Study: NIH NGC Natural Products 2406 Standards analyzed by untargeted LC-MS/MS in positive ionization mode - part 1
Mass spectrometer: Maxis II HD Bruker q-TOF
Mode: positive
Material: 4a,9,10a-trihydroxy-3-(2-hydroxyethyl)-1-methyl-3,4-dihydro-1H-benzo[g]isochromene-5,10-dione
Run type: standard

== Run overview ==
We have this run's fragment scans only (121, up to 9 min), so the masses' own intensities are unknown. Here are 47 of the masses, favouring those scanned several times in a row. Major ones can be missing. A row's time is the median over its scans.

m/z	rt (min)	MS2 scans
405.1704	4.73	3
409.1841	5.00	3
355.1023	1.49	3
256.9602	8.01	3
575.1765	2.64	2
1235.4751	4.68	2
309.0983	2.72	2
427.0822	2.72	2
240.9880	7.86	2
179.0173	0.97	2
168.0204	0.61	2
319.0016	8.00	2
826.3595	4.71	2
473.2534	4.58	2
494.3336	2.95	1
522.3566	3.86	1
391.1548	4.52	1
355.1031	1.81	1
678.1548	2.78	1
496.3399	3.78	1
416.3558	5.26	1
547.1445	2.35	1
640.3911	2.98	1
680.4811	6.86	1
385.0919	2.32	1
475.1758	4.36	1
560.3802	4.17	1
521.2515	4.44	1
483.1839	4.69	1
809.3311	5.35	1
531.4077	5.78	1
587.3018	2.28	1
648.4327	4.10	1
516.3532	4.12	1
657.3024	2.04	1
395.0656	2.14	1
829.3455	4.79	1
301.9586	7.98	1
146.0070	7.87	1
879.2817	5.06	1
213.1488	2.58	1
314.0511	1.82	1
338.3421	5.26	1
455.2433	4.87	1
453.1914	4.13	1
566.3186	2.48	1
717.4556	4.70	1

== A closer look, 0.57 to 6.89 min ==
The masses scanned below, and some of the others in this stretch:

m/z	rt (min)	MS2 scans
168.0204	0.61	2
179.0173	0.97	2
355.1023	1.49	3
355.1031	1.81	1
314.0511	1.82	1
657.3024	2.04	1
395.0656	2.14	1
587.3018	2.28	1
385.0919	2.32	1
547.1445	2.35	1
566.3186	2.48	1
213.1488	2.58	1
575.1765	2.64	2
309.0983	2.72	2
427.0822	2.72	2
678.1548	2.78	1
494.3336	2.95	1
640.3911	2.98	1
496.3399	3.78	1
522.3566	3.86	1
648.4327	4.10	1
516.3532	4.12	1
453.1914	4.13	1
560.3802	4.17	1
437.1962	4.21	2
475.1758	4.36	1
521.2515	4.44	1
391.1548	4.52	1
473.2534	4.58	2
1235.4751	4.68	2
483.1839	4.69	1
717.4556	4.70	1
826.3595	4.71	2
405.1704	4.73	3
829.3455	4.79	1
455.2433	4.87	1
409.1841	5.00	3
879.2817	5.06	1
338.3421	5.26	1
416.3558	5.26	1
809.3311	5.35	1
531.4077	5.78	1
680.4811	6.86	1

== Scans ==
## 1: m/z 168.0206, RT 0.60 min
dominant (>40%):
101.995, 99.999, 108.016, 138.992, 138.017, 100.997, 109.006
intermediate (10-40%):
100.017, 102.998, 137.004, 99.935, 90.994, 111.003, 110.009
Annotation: Reads as magnesium adduct ion (MgC5H8N2OS+). Confidence 0.67.

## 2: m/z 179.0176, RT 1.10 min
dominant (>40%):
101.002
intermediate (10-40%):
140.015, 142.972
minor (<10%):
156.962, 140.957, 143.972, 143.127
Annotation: Ion formula probably C4H12NaO2S2+. This scan alone may not settle the call. Confidence 0.64.
Assigned peaks: 101.002: C2H6NaOS+ loss of C2H6OS

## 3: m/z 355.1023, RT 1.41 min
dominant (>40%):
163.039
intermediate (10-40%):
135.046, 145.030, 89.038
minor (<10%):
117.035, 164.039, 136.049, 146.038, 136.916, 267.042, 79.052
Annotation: Likely Chlorogenic Acid, O=C(C=Cc1ccc(O)c(O)c1)OC1CC(O)(C(=O)O)CC(O)C1O (C16H18O9, [M+H]+). Confidence 0.84. Class: Cinnamic acids and derivatives.
Assigned peaks: 89.038: C7H5+; 117.035: C8H5O+; 163.039: C9H7O3+ caffeoyl acylium
Candidates for C16H18O9 [M+H]+, with the chance of each: Chlorogenic Acid, O=C(C=Cc1ccc(O)c(O)c1)OC1CC(O)(C(=O)O)CC(O)C1O: 0.84; Cryptochlorogenic acid, O=C(C=Cc1ccc(O)c(O)c1)OC1C(O)CC(O)(C(=O)O)CC1O: 0.04; other: 0.12

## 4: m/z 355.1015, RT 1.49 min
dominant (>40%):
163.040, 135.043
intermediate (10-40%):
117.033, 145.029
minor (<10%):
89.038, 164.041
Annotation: Likely Chlorogenic Acid, O=C(C=Cc1ccc(O)c(O)c1)OC1CC(O)(C(=O)O)CC(O)C1O (C16H18O9, [M+H]+). Confidence 0.85.
Assigned peaks: 89.038: C7H5+; 117.033: C8H5O+; 135.043: C8H7O2+; 145.029: C9H5O2+; 163.040: C9H7O3+ caffeoyl acylium
Candidates for C16H18O9 [M+H]+, with the chance of each: Chlorogenic Acid, O=C(C=Cc1ccc(O)c(O)c1)OC1CC(O)(C(=O)O)CC(O)C1O: 0.85; Cryptochlorogenic acid, O=C(C=Cc1ccc(O)c(O)c1)OC1C(O)CC(O)(C(=O)O)CC1O: 0.04; other: 0.11

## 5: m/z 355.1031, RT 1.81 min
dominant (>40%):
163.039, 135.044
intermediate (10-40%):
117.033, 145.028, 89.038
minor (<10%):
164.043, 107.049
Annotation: Likely Chlorogenic Acid, O=C(C=Cc1ccc(O)c(O)c1)OC1CC(O)(C(=O)O)CC(O)C1O (C16H18O9, [M+H]+). Confidence 0.86.
Assigned peaks: 89.038: C7H5+; 107.049: C7H7O+; 117.033: C8H5O+; 135.044: C8H7O2+; 145.028: C9H5O2+; 163.039: C9H7O3+ caffeoyl acylium
Candidates for C16H18O9 [M+H]+, with the chance of each: Chlorogenic Acid, O=C(C=Cc1ccc(O)c(O)c1)OC1CC(O)(C(=O)O)CC(O)C1O: 0.86; Cryptochlorogenic acid, O=C(C=Cc1ccc(O)c(O)c1)OC1C(O)CC(O)(C(=O)O)CC1O: 0.04; other: 0.10

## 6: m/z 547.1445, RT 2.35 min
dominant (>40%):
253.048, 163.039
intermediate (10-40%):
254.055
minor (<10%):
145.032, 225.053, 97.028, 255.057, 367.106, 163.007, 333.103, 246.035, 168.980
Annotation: The ion is C26H27O13+. Confidence 0.99.
Assigned peaks: 97.028: C5H5O2+; 163.039: C9H7O3+; 225.053: C14H9O3+; 253.048: C15H9O4+; 367.106: C17H19O9+

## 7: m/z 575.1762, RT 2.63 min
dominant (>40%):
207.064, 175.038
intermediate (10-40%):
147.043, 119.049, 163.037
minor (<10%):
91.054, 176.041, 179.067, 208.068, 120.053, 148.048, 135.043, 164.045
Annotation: The ion is C28H31O13+. Confidence 0.99.
Assigned peaks: 91.054: C7H7+; 119.049: C8H7O+; 147.043: C9H7O2+; 163.037: C9H7O3+; 175.038: C10H7O3+; 207.064: C11H11O4+

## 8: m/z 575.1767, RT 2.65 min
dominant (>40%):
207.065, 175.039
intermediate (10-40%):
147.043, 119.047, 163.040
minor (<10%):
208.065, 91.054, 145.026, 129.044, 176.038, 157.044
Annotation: The ion is C28H31O13+. Confidence 0.99.
Assigned peaks: 91.054: C7H7+; 147.043: C9H7O2+; 163.040: C9H7O3+; 175.039: C10H7O3+; 207.065: C11H11O4+

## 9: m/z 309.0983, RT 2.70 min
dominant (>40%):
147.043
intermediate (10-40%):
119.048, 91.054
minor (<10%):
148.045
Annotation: Tentatively O=C(C=Cc1ccc(O)cc1)OC1C(O)OC(CO)C(O)C1O or a related isomer (C15H18O8, [M+H-H2O]+). Confidence 0.51.
Assigned peaks: 91.054: C7H7+; 119.048: C8H7O+; 147.043: C9H7O2+

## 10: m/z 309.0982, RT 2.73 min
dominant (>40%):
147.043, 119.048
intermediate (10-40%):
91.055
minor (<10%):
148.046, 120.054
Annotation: Tentatively O=C(C=Cc1ccc(O)cc1)OC1C(O)OC(CO)C(O)C1O or a related isomer (C15H18O8, [M+H-H2O]+). Confidence 0.51.
Assigned peaks: 91.055: C7H7+; 119.048: C8H7O+; 147.043: C9H7O2+

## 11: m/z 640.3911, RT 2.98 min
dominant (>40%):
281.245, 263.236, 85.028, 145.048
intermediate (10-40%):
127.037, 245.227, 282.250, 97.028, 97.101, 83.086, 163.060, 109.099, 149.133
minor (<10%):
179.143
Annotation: C30H58NO13+; most likely C30H54O13 as [M+NH4]+. No structure assigned. Confidence 0.94.
Assigned peaks: 83.086: C6H11+; 85.028: C4H5O2+; 97.028: C5H5O2+; 97.101: C7H13+; 109.099: C8H13+; 145.048: C6H9O4+; 149.133: C11H17+; 163.060: C6H11O5+; 179.143: C12H19O+; 245.227: C18H29+; 263.236: C18H31O+; 281.245: C18H33O2+
Candidates for C30H54O13 [M+NH4]+, with the chance of each: 17-hydroxyoctadec-9-enoic acid 17-O-sophoroside, CC(CCCCCCC=CCCCCCCCC(=O)O)OC1OC(CO)C(O)C(O)C1OC1OC(CO)C(O)C(O)C1O: 0.28; CCCCCCCCC=CCCCCC(CCC(=O)O)OCC1OC(OC2(CO)OC(CO)C(O)C2O)C(O)C(O)C1O: 0.04; other: 0.68

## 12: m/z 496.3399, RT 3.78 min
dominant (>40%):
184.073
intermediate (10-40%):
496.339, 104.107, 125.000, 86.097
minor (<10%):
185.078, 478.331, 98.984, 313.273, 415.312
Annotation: The ion is C24H51NO7P+. Confidence 0.99.
Assigned peaks: 86.097: C5H12N+; 98.984: H4O4P+; 104.107: C5H14NO+; 125.000: C2H6O4P+; 184.073: C5H15NO4P+; 313.273: C19H37O3+; 478.331: C24H49NO6P+ loss of H2O; 496.339: precursor

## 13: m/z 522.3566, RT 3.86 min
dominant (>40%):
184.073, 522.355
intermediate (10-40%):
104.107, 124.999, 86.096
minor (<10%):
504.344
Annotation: Ion formula probably C26H53NO7P+. This scan alone may not settle the call. Confidence 0.84.
Assigned peaks: 86.096: C5H12N+; 104.107: C5H14NO+; 124.999: C2H6O4P+; 184.073: C5H15NO4P+; 504.344: C26H51NO6P+ loss of H2O; 522.355: precursor

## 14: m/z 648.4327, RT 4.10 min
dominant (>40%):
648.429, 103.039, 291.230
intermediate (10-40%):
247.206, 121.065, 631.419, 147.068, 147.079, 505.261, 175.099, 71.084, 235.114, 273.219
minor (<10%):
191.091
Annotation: The ion is C33H62NO11+. Confidence 0.98.
Assigned peaks: 71.084: C5H11+; 103.039: C4H7O3+; 121.065: C8H9O+; 147.079: C10H11O+; 191.091: C8H15O5+; 235.114: C17H15O+; 247.206: C17H27O+; 273.219: C19H29O+; 291.230: C19H31O2+; 505.261: C24H41O11+; 648.429: precursor

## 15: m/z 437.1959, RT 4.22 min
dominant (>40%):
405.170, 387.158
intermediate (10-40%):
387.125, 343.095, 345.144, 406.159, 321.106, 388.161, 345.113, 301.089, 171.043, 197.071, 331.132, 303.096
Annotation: Ion formula probably C26H29O6+. This scan alone may not settle the call. Confidence 0.76.
Assigned peaks: 171.043: C11H7O2+; 331.132: C22H19O3+; 387.158: C25H23O4+; 405.170: C25H25O5+ loss of CH4O

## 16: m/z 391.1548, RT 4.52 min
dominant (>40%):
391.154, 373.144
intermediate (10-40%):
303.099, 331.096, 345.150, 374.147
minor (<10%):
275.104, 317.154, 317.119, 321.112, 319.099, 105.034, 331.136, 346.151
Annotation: C24H23O5+; most likely C24H22O5 as [M+H]+. No structure assigned. Confidence 0.97.
Assigned peaks: 105.034: C7H5O+; 275.104: C19H15O2+; 303.099: C20H15O3+ loss of C4H8O2; 317.119: C21H17O3+ loss of C3H6O2; 317.154: C22H21O2+ loss of C2H2O3; 319.099: C20H15O4+ loss of C4H8O; 321.112: C20H17O4+ loss of C4H6O; 331.096: C21H15O4+ loss of C3H8O; 331.136: C22H19O3+ loss of C2H4O2; 345.150: C23H21O3+ loss of CH2O2; 373.144: C24H21O4+ loss of H2O; 391.154: precursor
Candidates for C24H22O5 [M+H]+, with the chance of each: 6-Butyryl-5-hydroxy-4-phenylseselin, CCCC(=O)c1c2c(c3oc(=O)cc(-c4ccccc4)c3c1O)C=CC(C)(C)O2: 0.20; Mesuagin, CC(C)C(=O)c1c2c(c3oc(=O)cc(-c4ccccc4)c3c1O)C=CC(C)(C)O2: 0.11; CCCC(=O)c1c(O)c2c(c3c(-c4ccccc4)cc(=O)oc13)OC(C)(C)C=C2: 0.06; CC1COc2c3c(c4c(-c5ccccc5)cc(=O)oc4c2C1O)OC(C)(C)C=C3: 0.06; CC1CC(O)c2c(c3c(c4c(-c5ccccc5)cc(=O)oc24)OC(C)(C)C=C3)O1: 0.05; other: 0.52

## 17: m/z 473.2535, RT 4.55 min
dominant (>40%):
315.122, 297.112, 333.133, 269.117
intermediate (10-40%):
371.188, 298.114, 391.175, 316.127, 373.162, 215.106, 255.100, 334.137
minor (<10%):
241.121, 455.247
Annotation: C27H37O7+; most likely C27H36O7 as [M+H]+. No structure assigned. Confidence 0.78.
Assigned peaks: 215.106: C14H15O2+; 241.121: C16H17O2+; 255.100: C16H15O3+; 269.117: C17H17O3+; 297.112: C18H17O4+; 315.122: C18H19O5+; 333.133: C18H21O6+; 371.188: C22H27O5+; 373.162: C21H25O6+; 391.175: C21H27O7+ loss of C6H10; 455.247: C27H35O6+ loss of H2O
Candidates for C27H36O7 [M+H]+, with the chance of each: CCC(C)C(=O)c1c(O)c2c(c3c(C(O)CC)cc(=O)oc13)OC(C(C)(O)CCC=C(C)C)C2: 0.25; CCC(O)c1cc(=O)oc2c(C(=O)CC(C)C)c(O)c(CC=C(C)CC(O)C=C(C)C)c(O)c12 (in silico): 0.03; other: 0.72

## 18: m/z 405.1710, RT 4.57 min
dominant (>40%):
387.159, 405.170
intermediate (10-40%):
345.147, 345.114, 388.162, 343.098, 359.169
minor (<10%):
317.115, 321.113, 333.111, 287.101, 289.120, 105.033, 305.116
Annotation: C25H25O5+; most likely C25H24O5 as [M+H]+. No structure assigned. Confidence 0.97. Class: Neoflavonoids.
Assigned peaks: 105.033: C7H5O+; 289.120: C20H17O2+; 305.116: C20H17O3+; 317.115: C21H17O3+ loss of C4H8O2; 321.113: C20H17O4+ loss of C5H8O; 333.111: C21H17O4+ loss of C4H8O; 343.098: C22H15O4+; 345.114: C22H17O4+ loss of C3H8O; 345.147: C23H21O3+ loss of C2H4O2; 387.159: C25H23O4+ loss of H2O; 405.170: precursor
Candidates for C25H24O5 [M+H]+, with the chance of each: MAB5, CCC(C)C(=O)c1c2c(c3oc(=O)cc(-c4ccccc4)c3c1O)C=CC(C)(C)O2: 0.09; Mammeigin, CC(C)CC(=O)c1c2c(c3oc(=O)cc(-c4ccccc4)c3c1O)C=CC(C)(C)O2: 0.06; Inophyllum D, CC1Oc2c3c(c4c(-c5ccccc5)cc(=O)oc4c2C(O)C1C)OC(C)(C)C=C3: 0.04; other: 0.81

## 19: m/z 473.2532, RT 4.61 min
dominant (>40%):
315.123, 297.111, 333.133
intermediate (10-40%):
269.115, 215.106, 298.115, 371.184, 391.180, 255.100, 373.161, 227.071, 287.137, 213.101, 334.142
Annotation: Ion formula probably C27H37O7+. Confidence 0.80.
Assigned peaks: 215.106: C14H15O2+; 227.071: C14H11O3+; 255.100: C16H15O3+; 269.115: C17H17O3+; 297.111: C18H17O4+; 315.123: C18H19O5+; 333.133: C18H21O6+; 371.184: C22H27O5+; 373.161: C21H25O6+

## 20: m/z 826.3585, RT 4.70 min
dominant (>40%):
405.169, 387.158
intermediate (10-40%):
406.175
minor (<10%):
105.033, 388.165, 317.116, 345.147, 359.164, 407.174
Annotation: Comes out with scan 18, and the two masses fit one molecule, C25H24O5, as [M+H]+ there and [2M+NH4]+ here. That would make the ion C50H52NO10+.
Assigned peaks: 105.033: C7H5O+; 317.116: C21H17O3+; 345.147: C23H21O3+; 387.158: C25H23O4+; 405.169: C25H25O5+

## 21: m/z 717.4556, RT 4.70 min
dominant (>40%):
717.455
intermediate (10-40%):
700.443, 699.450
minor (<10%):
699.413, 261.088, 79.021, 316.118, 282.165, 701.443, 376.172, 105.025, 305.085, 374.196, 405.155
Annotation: Ion formula probably C36H70KO11+. This ion alone may not settle the call. Confidence 0.64.
Assigned peaks: 305.085: C12H17O9+; 405.155: C16H30KO9+; 699.450: C36H68KO10+ loss of H2O; 717.455: precursor

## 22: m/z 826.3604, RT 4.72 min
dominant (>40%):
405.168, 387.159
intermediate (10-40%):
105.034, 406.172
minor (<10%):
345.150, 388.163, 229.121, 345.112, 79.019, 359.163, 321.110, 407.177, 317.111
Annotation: Elutes with scan 18, and the two masses fit one molecule, C25H24O5, as [M+H]+ there and [2M+NH4]+ here. The ion is then C50H52NO10+.
Assigned peaks: 79.019: C5H3O+; 105.034: C7H5O+; 229.121: C15H17O2+; 321.110: C20H17O4+; 345.112: C22H17O4+; 345.150: C23H21O3+; 359.163: C24H23O3+; 387.159: C25H23O4+

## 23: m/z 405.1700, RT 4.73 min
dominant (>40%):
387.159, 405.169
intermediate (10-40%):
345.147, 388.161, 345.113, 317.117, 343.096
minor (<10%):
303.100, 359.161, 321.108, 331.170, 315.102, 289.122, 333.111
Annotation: Ion formula probably C25H25O5+. Confidence 0.63.
Assigned peaks: 289.122: C20H17O2+; 303.100: C20H15O3+; 315.102: C21H15O3+ loss of C4H10O2; 317.117: C21H17O3+ loss of C4H8O2; 331.170: C23H23O2+ loss of C2H2O3; 333.111: C21H17O4+ loss of C4H8O; 343.096: C22H15O4+; 345.113: C22H17O4+ loss of C3H8O; 345.147: C23H21O3+ loss of C2H4O2; 359.161: C24H23O3+ loss of CH2O2; 387.159: C25H23O4+ loss of H2O; 405.169: precursor

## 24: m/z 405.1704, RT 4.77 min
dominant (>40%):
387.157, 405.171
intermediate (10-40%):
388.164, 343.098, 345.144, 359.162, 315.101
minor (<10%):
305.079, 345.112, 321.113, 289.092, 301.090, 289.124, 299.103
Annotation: C25H25O5+; most likely C25H24O5 as [M+H]+. No structure assigned. Confidence 0.91.
Assigned peaks: 289.124: C20H17O2+; 299.103: C21H15O2+; 305.079: C19H13O4+; 315.101: C21H15O3+ loss of C4H10O2; 321.113: C20H17O4+ loss of C5H8O; 343.098: C22H15O4+; 345.112: C22H17O4+ loss of C3H8O; 359.162: C24H23O3+ loss of CH2O2; 387.157: C25H23O4+ loss of H2O; 405.171: precursor
Candidates for C25H24O5 [M+H]+, with the chance of each: MAB5, CCC(C)C(=O)c1c2c(c3oc(=O)cc(-c4ccccc4)c3c1O)C=CC(C)(C)O2: 0.21; Mammeigin, CC(C)CC(=O)c1c2c(c3oc(=O)cc(-c4ccccc4)c3c1O)C=CC(C)(C)O2: 0.18; CCC(C)C(=O)c1c(O)c2c(c3c(-c4ccccc4)cc(=O)oc13)OC(C)(C)C=C2: 0.11; Isomammeigin, CC(C)CC(=O)c1c(O)c2c(c3c(-c4ccccc4)cc(=O)oc13)OC(C)(C)C=C2: 0.05; other: 0.45

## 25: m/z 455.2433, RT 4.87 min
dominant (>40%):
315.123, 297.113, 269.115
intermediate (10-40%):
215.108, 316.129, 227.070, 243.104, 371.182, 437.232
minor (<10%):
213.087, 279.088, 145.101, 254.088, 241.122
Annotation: C27H35O6+; most likely C27H34O6 as [M+H]+. No structure assigned. Confidence 0.74.
Assigned peaks: 145.101: C11H13+; 215.108: C14H15O2+; 227.070: C14H11O3+; 241.122: C16H17O2+; 243.104: C15H15O3+; 269.115: C17H17O3+; 279.088: C14H15O6+; 297.113: C18H17O4+; 315.123: C18H19O5+; 371.182: C22H27O5+ loss of C5H8O; 437.232: C27H33O5+ loss of H2O

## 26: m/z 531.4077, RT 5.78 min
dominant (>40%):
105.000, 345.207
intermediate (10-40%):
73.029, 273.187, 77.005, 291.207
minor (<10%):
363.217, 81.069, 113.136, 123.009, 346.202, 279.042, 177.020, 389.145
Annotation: C30H59O5S+; most likely C30H58O5S as [M+H]+. No structure assigned. Confidence 0.88.
Assigned peaks: 73.029: C3H5O2+; 77.005: C2H5OS+; 81.069: C6H9+; 105.000: C3H5O2S+; 345.207: C18H33O4S+; 363.217: C18H35O5S+
Candidates for C30H58O5S [M+H]+, with the chance of each: Didodecyl 3,3'-sulphinylbispropionate, CCCCCCCCCCCCOC(=O)CC[S+]([O-])CCC(=O)OCCCCCCCCCCCC: 0.29; CCCCCCCCCCCCOC(=O)CCSCCC(=O)OCCCCCCC(O)CCCCC: 0.13; CCCCCCCCCCCCOC(=O)CCSCC(O)C(=O)OCCCCCCCCCCCC: 0.11; other: 0.47

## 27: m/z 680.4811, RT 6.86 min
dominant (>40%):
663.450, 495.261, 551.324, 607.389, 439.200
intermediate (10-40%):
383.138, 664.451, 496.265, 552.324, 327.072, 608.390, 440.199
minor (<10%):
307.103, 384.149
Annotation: The ion is C42H67NO4P+. Confidence 0.94.
Assigned peaks: 383.138: C22H24O4P+; 439.200: C26H32O4P+; 440.199: C25H31NO4P+; 495.261: C30H40O4P+; 551.324: C34H48O4P+; 607.389: C38H56O4P+ loss of C4H11N; 663.450: C42H64O4P+ loss of NH3

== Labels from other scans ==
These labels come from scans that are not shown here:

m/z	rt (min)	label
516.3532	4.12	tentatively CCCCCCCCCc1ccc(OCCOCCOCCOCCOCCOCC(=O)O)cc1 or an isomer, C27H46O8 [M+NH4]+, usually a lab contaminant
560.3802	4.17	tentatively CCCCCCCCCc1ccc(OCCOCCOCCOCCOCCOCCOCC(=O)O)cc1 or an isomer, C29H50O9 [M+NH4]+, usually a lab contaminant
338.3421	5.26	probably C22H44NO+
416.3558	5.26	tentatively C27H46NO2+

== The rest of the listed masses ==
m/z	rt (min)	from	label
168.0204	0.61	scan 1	probably a magnesium adduct ion
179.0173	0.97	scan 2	tentatively C4H12NaO2S2+
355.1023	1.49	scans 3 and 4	likely Chlorogenic Acid, C16H18O9 [M+H]+
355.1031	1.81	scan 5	likely Chlorogenic Acid, C16H18O9 [M+H]+
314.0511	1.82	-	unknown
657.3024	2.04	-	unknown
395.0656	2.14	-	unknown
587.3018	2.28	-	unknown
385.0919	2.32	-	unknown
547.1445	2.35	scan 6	C26H27O13+
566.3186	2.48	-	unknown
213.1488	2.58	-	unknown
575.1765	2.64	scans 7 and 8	C28H31O13+
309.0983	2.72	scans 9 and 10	tentatively O=C(C=Cc1ccc(O)cc1)OC1C(O)OC(CO)C(O)C1O or an isomer, C15H18O8 [M+H-H2O]+
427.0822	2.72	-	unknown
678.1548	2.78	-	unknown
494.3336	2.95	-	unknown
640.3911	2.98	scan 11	probably C30H54O13 [M+NH4]+
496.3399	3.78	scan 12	C24H51NO7P+
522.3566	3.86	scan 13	tentatively C26H53NO7P+
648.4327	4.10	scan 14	C33H62NO11+
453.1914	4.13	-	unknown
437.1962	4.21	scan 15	tentatively C26H29O6+
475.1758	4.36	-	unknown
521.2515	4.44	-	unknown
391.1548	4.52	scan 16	probably C24H22O5 [M+H]+
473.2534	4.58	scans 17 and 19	probably C27H36O7 [M+H]+
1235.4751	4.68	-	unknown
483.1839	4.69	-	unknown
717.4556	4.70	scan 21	tentatively C36H70KO11+
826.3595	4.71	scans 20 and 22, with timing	probably [2M+NH4]+ of the molecule that gives 405.1704 (C25H24O5)
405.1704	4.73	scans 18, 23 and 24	probably C25H24O5 [M+H]+
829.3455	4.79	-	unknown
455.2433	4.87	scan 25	probably C27H34O6 [M+H]+
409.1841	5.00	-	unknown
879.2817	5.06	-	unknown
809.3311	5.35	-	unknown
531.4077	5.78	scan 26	probably C30H58O5S [M+H]+
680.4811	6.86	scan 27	C42H67NO4P+

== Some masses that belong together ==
- At 4.73 min, 2 masses probably come from one molecule, C25H24O5: 405.1704 [M+H]+ and 826.3595 [2M+NH4]+.